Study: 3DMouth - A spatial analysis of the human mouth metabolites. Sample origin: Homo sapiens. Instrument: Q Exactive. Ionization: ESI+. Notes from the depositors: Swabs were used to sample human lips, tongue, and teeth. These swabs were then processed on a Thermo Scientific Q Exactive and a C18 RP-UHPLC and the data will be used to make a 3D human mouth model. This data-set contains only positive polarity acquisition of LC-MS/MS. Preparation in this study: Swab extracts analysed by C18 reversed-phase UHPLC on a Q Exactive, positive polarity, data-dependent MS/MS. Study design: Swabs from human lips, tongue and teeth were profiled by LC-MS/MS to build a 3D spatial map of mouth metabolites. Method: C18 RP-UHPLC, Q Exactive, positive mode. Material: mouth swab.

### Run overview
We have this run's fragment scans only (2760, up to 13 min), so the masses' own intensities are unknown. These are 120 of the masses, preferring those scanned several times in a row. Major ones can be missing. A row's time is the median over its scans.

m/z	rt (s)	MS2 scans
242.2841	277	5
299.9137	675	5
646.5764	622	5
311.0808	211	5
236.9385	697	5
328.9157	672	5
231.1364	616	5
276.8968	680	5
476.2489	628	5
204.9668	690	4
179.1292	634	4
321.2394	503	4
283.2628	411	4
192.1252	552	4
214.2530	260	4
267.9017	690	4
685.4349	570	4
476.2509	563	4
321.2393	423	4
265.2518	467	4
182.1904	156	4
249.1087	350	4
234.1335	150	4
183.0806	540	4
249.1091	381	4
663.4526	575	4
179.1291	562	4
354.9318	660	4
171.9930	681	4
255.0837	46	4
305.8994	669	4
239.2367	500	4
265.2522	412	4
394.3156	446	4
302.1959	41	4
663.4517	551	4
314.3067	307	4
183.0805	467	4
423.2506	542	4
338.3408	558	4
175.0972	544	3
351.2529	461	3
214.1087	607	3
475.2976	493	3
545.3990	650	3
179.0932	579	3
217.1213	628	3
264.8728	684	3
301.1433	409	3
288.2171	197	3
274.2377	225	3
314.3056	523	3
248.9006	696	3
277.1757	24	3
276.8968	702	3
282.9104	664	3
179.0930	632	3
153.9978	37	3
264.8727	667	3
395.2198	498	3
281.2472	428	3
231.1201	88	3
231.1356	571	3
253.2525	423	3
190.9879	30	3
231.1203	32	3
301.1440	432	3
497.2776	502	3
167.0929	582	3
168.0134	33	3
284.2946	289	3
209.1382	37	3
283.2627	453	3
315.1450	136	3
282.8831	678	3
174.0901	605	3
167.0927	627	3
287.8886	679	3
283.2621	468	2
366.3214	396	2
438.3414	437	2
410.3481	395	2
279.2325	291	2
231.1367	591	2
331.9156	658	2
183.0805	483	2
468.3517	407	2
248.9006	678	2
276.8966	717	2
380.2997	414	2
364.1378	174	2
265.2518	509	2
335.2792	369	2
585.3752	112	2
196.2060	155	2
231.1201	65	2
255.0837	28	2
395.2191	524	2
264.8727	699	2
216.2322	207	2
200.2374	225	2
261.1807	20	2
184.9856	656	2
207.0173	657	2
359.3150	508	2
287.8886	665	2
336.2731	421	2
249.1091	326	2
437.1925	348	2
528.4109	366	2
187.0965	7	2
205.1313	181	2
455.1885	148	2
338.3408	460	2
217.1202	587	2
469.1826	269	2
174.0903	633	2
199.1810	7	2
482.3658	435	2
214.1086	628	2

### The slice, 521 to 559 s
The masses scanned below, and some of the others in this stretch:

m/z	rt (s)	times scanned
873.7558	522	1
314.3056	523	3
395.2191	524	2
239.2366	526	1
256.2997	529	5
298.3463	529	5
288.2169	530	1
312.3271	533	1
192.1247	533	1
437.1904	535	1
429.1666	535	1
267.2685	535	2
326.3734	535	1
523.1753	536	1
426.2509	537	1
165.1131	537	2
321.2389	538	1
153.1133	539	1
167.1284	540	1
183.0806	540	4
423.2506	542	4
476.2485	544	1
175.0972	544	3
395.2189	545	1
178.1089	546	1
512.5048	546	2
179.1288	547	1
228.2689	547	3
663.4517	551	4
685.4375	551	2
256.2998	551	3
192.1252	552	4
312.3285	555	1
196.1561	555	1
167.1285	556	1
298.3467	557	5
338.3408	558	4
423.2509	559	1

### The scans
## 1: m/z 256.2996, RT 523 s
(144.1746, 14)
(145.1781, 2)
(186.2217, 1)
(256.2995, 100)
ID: Composition C17H38N+; not identified further. (p = 1.00). Likely class: Organonitrogen compounds.
Assigned peaks: m/z 256.2995 precursor; m/z 186.2217 C12H28N+ (C5H10 lost); m/z 144.1746 C9H22N+

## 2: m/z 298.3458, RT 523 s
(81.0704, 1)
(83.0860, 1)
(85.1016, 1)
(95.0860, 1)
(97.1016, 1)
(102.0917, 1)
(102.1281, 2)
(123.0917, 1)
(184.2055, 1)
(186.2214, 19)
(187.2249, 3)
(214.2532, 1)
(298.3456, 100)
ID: Composition C20H44N+; not identified further. (p = 0.97). Likely class: Organonitrogen compounds.
Assigned peaks: m/z 298.3456 precursor; m/z 186.2214 C12H28N+; m/z 102.1281 C6H16N+

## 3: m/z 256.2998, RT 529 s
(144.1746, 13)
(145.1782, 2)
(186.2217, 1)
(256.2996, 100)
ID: Composition C17H38N+; not identified further. (p = 1.00). Likely class: Organonitrogen compounds.
Assigned peaks: m/z 256.2996 precursor; m/z 186.2217 C12H28N+ (C5H10 lost); m/z 144.1746 C9H22N+

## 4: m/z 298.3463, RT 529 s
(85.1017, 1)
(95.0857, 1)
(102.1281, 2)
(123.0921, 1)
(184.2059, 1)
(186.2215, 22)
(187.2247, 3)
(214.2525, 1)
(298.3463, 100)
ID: Composition C20H44N+; not identified further. (p = 0.97). Likely class: Organonitrogen compounds.
Assigned peaks: m/z 298.3463 precursor; m/z 186.2215 C12H28N+; m/z 102.1281 C6H16N+

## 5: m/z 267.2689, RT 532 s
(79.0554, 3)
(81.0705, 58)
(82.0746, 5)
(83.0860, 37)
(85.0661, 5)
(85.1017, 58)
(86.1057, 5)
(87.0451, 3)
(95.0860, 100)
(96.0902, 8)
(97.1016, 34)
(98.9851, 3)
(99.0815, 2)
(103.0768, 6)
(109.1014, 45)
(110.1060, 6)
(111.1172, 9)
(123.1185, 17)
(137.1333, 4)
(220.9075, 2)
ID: Composition C18H35O+; not identified further. (p = 1.00). Likely class: Fatty Acyls.
Candidates for C18H36O2 [M+H-H2O]+, with the chance of each: stearic acid, CCCCCCCCCCCCCCCCCC(=O)O (0.10); none of these (0.90)
Assigned peaks: m/z 123.1185 C9H15+; m/z 111.1172 C8H15+; m/z 109.1014 C8H13+; m/z 97.1016 C7H13+; m/z 95.0860 C7H11+; m/z 85.1017 C6H13+; m/z 85.0661 C5H9O+; m/z 83.0860 C6H11+; m/z 81.0705 C6H9+

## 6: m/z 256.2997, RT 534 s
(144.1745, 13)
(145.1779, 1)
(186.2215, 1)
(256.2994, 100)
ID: Composition C17H38N+; not identified further. (p = 1.00). Likely class: Organonitrogen compounds.
Assigned peaks: m/z 256.2994 precursor; m/z 186.2215 C12H28N+ (C5H10 lost); m/z 144.1745 C9H22N+

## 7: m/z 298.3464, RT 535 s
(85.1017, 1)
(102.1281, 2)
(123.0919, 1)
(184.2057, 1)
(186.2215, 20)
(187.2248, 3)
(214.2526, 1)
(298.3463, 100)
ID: Composition C20H44N+; not identified further. (p = 0.97). Likely class: Organonitrogen compounds.
Assigned peaks: m/z 298.3463 precursor; m/z 186.2215 C12H28N+; m/z 102.1281 C6H16N+

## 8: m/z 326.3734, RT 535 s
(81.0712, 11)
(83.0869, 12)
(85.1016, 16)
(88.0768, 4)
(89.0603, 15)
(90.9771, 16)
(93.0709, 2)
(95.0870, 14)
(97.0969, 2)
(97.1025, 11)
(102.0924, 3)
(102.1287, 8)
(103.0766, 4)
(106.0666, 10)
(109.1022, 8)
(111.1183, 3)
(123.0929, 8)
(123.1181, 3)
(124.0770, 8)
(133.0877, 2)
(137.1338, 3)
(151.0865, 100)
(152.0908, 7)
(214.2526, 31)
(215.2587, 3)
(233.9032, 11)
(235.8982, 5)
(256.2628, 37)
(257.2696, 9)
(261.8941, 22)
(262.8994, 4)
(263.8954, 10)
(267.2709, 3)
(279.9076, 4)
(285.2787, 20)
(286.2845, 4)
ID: By mass alone: 123.0929 C7H11N2+, 109.1022 C8H13+, 106.0666 C7H8N+, 102.1287 C6H16N+, 97.1025 C7H13+, 95.0870 C7H11+, 89.0603 C4H9O2+, 85.1016 C6H13+, 83.0869 C6H11+, 81.0712 C6H9+. No confident formula. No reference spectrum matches.

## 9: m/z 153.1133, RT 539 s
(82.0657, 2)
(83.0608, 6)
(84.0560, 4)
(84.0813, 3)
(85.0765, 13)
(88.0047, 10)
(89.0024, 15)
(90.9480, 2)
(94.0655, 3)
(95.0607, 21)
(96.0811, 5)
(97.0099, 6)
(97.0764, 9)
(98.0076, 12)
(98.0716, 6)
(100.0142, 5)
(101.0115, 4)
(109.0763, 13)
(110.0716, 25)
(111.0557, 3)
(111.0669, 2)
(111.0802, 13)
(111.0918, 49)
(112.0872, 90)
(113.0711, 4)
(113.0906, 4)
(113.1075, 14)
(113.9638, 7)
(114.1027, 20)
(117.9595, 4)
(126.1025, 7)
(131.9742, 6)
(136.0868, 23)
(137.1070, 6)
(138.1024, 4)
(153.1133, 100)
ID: Composition C7H13N4+; not identified further. (p = 1.00).
Assigned peaks: m/z 153.1133 precursor; m/z 136.0868 C7H10N3+ (NH3 lost); m/z 126.1025 C6H12N3+ (HCN lost); m/z 114.1027 C5H12N3+ (C2HN lost); m/z 113.1075 C6H13N2+ (CN2 lost); m/z 112.0872 C5H10N3+ (C2H3N lost); m/z 111.0918 C6H11N2+ (CH2N2 lost); m/z 110.0716 C5H8N3+ (C2H5N lost); m/z 109.0763 C6H9N2+ (CH4N2 lost); m/z 98.0716 C4H8N3+ (C3H5N lost); m/z 97.0764 C5H9N2+ (C2H4N2 lost); m/z 96.0811 C6H10N+ (CH3N3 lost); m/z 95.0607 C5H7N2+ (C2H6N2 lost); m/z 85.0765 C4H9N2+ (C3H4N2 lost); m/z 84.0560 C3H6N3+ (C4H7N lost); m/z 83.0608 C4H7N2+ (C3H6N2 lost)

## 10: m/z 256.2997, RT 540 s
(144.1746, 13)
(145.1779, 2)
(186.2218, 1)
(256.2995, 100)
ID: Composition C17H38N+; not identified further. (p = 1.00). Likely class: Organonitrogen compounds.
Assigned peaks: m/z 256.2995 precursor; m/z 186.2218 C12H28N+ (C5H10 lost); m/z 144.1746 C9H22N+

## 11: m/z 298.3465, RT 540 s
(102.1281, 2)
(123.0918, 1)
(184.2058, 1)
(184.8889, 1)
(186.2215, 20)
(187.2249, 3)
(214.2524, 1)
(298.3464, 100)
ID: Composition C20H44N+; not identified further. (p = 0.97). Likely class: Organonitrogen compounds.
Assigned peaks: m/z 298.3464 precursor; m/z 186.2215 C12H28N+; m/z 102.1281 C6H16N+

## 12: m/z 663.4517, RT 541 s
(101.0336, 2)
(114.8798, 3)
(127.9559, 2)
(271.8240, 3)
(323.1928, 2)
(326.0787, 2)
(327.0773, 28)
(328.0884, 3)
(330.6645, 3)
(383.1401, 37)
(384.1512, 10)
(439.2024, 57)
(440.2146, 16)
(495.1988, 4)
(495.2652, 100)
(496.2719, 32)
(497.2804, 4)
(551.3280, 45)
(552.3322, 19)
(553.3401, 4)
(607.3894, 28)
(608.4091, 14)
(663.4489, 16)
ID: Tris(2,4-di-tert-butylphenyl)phosphate, C42H63O4P, [M+H]+, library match (level 2). SMILES CC(C)(C)c1ccc(OP(=O)(Oc2ccc(C(C)(C)C)cc2C(C)(C)C)Oc2ccc(C(C)(C)C)cc2C(C)(C)C)c(C(C)(C)C)c1 A positional isomer or stereoisomer could give the same spectrum. Class: Organic phosphoric acids and derivatives.
Assigned peaks: m/z 663.4489 precursor; m/z 607.3894 C38H56O4P+ (C4H8 lost); m/z 551.3280 C34H48O4P+; m/z 495.2652 C30H40O4P+; m/z 439.2024 C26H32O4P+; m/z 383.1401 C22H24O4P+; m/z 327.0773 C18H16O4P+

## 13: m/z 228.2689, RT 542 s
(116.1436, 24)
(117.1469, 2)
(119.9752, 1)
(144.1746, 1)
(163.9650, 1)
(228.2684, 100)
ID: Composition C15H34N+; not identified further. (p = 1.00). Likely class: Organonitrogen compounds.
Assigned peaks: m/z 228.2684 precursor; m/z 116.1436 C7H18N+

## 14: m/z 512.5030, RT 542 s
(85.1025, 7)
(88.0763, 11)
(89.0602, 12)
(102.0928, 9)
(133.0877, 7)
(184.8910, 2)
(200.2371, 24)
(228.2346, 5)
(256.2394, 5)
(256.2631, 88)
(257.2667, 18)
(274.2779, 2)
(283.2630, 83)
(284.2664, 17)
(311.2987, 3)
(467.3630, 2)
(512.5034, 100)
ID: Composition C32H66NO3+; not identified further. (p = 0.94).
Assigned peaks: m/z 512.5034 precursor; m/z 283.2630 C18H35O2+; m/z 256.2631 C16H34NO+; m/z 228.2346 C14H30NO+; m/z 200.2371 C13H30N+; m/z 102.0928 C5H12NO+; m/z 88.0763 C4H10NO+; m/z 85.1025 C6H13+

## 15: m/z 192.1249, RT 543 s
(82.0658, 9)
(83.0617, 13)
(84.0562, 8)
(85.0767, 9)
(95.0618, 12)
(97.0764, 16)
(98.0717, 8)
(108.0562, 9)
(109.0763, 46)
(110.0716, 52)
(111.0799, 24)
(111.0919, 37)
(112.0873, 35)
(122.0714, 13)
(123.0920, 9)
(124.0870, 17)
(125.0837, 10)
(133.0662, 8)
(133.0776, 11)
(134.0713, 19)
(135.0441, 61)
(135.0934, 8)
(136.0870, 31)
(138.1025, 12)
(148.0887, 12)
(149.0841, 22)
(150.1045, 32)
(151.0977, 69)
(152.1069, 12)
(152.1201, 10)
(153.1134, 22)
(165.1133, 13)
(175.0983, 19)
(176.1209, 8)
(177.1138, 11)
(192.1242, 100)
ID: Composition C9H14N5+; not identified further. (p = 0.96).
Assigned peaks: m/z 192.1242 precursor; m/z 175.0983 C9H11N4+ (NH3 lost); m/z 165.1133 C8H13N4+ (HCN lost); m/z 153.1134 C7H13N4+ (C2HN lost); m/z 152.1201 C8H14N3+ (CN2 lost); m/z 151.0977 C7H11N4+ (C2H3N lost); m/z 150.1045 C8H12N3+ (CH2N2 lost); m/z 149.0841 C7H9N4+ (C2H5N lost); m/z 148.0887 C8H10N3+ (CH4N2 lost); m/z 138.1025 C7H12N3+ (C2H2N2 lost); m/z 136.0870 C7H10N3+ (C2H4N2 lost); m/z 135.0934 C8H11N2+ (CH3N3 lost); m/z 134.0713 C7H8N3+ (C2H6N2 lost); m/z 133.0776 C8H9N2+ (CH5N3 lost); m/z 125.0837 C5H9N4+ (C4H5N lost); m/z 124.0870 C6H10N3+ (C3H4N2 lost); m/z 123.0920 C7H11N2+ (C2H3N3 lost); m/z 122.0714 C6H8N3+ (C3H6N2 lost); m/z 112.0873 C5H10N3+ (C4H4N2 lost); m/z 111.0919 C6H11N2+ (C3H3N3 lost); m/z 110.0716 C5H8N3+ (C4H6N2 lost); m/z 109.0763 C6H9N2+ (C3H5N3 lost); m/z 108.0562 C5H6N3+ (C4H8N2 lost); m/z 98.0717 C4H8N3+ (C5H6N2 lost); m/z 97.0764 C5H9N2+ (C4H5N3 lost); m/z 95.0618 C5H7N2+ (C4H7N3 lost); m/z 85.0767 C4H9N2+; m/z 84.0562 C3H6N3+; m/z 83.0617 C4H7N2+; m/z 82.0658 C5H8N+

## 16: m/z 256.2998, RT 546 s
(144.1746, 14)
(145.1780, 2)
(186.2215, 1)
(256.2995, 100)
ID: Composition C17H38N+; not identified further. (p = 1.00). Likely class: Organonitrogen compounds.
Assigned peaks: m/z 256.2995 precursor; m/z 186.2215 C12H28N+ (C5H10 lost); m/z 144.1746 C9H22N+

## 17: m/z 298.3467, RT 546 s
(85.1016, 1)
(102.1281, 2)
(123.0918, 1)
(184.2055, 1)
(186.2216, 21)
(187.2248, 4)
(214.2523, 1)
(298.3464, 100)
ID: Composition C20H44N+; not identified further. (p = 0.97). Likely class: Organonitrogen compounds.
Assigned peaks: m/z 298.3464 precursor; m/z 186.2216 C12H28N+; m/z 102.1281 C6H16N+

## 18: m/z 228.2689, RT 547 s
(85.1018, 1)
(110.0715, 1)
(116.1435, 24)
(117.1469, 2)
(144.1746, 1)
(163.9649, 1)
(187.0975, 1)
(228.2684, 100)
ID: Composition C15H34N+; not identified further. (p = 1.00). Likely class: Organonitrogen compounds.
Assigned peaks: m/z 228.2684 precursor; m/z 116.1435 C7H18N+

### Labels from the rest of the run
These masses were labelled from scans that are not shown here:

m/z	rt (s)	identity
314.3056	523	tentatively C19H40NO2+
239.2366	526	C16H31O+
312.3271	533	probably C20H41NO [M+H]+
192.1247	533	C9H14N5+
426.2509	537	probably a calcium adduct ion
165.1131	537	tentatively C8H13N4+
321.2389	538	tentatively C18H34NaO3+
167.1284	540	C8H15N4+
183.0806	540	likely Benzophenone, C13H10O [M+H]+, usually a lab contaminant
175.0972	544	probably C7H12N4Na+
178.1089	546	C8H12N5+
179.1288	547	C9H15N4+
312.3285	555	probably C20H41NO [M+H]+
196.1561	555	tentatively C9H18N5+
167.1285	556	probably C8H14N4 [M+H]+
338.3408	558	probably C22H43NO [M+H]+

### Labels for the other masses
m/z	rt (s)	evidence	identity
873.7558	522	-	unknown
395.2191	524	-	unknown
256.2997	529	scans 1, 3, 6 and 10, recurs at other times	C17H38N+ (perhaps background, or a peak's tail)
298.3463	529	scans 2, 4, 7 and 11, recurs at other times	C20H44N+ (perhaps background, or a peak's tail)
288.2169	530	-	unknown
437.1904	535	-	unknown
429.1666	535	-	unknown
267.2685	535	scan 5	C18H35O+
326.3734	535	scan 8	unknown
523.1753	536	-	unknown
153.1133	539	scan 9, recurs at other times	C7H13N4+ (perhaps background, or a peak's tail)
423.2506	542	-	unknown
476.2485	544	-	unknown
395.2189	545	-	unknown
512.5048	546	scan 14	C32H66NO3+
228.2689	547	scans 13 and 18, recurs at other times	C15H34N+ (perhaps background, or a peak's tail)
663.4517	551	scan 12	putatively Tris(2,4-di-tert-butylphenyl)phosphate, C42H63O4P [M+H]+, usually a lab contaminant
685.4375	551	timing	probably [M+Na]+ of the molecule that gives 663.4517 (putatively Tris(2,4-di-tert-butylphenyl)phosphate), usually a lab contaminant
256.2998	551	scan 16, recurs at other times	C17H38N+ (perhaps background, or a peak's tail)
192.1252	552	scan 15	C9H14N5+
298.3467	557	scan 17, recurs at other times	C20H44N+ (perhaps background, or a peak's tail)
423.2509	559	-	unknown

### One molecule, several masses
- At 551 s, 2 masses probably come from one molecule, putatively Tris(2,4-di-tert-butylphenyl)phosphate (C42H63O4P), usually a lab contaminant: 663.4517 [M+H]+ and 685.4375 [M+Na]+.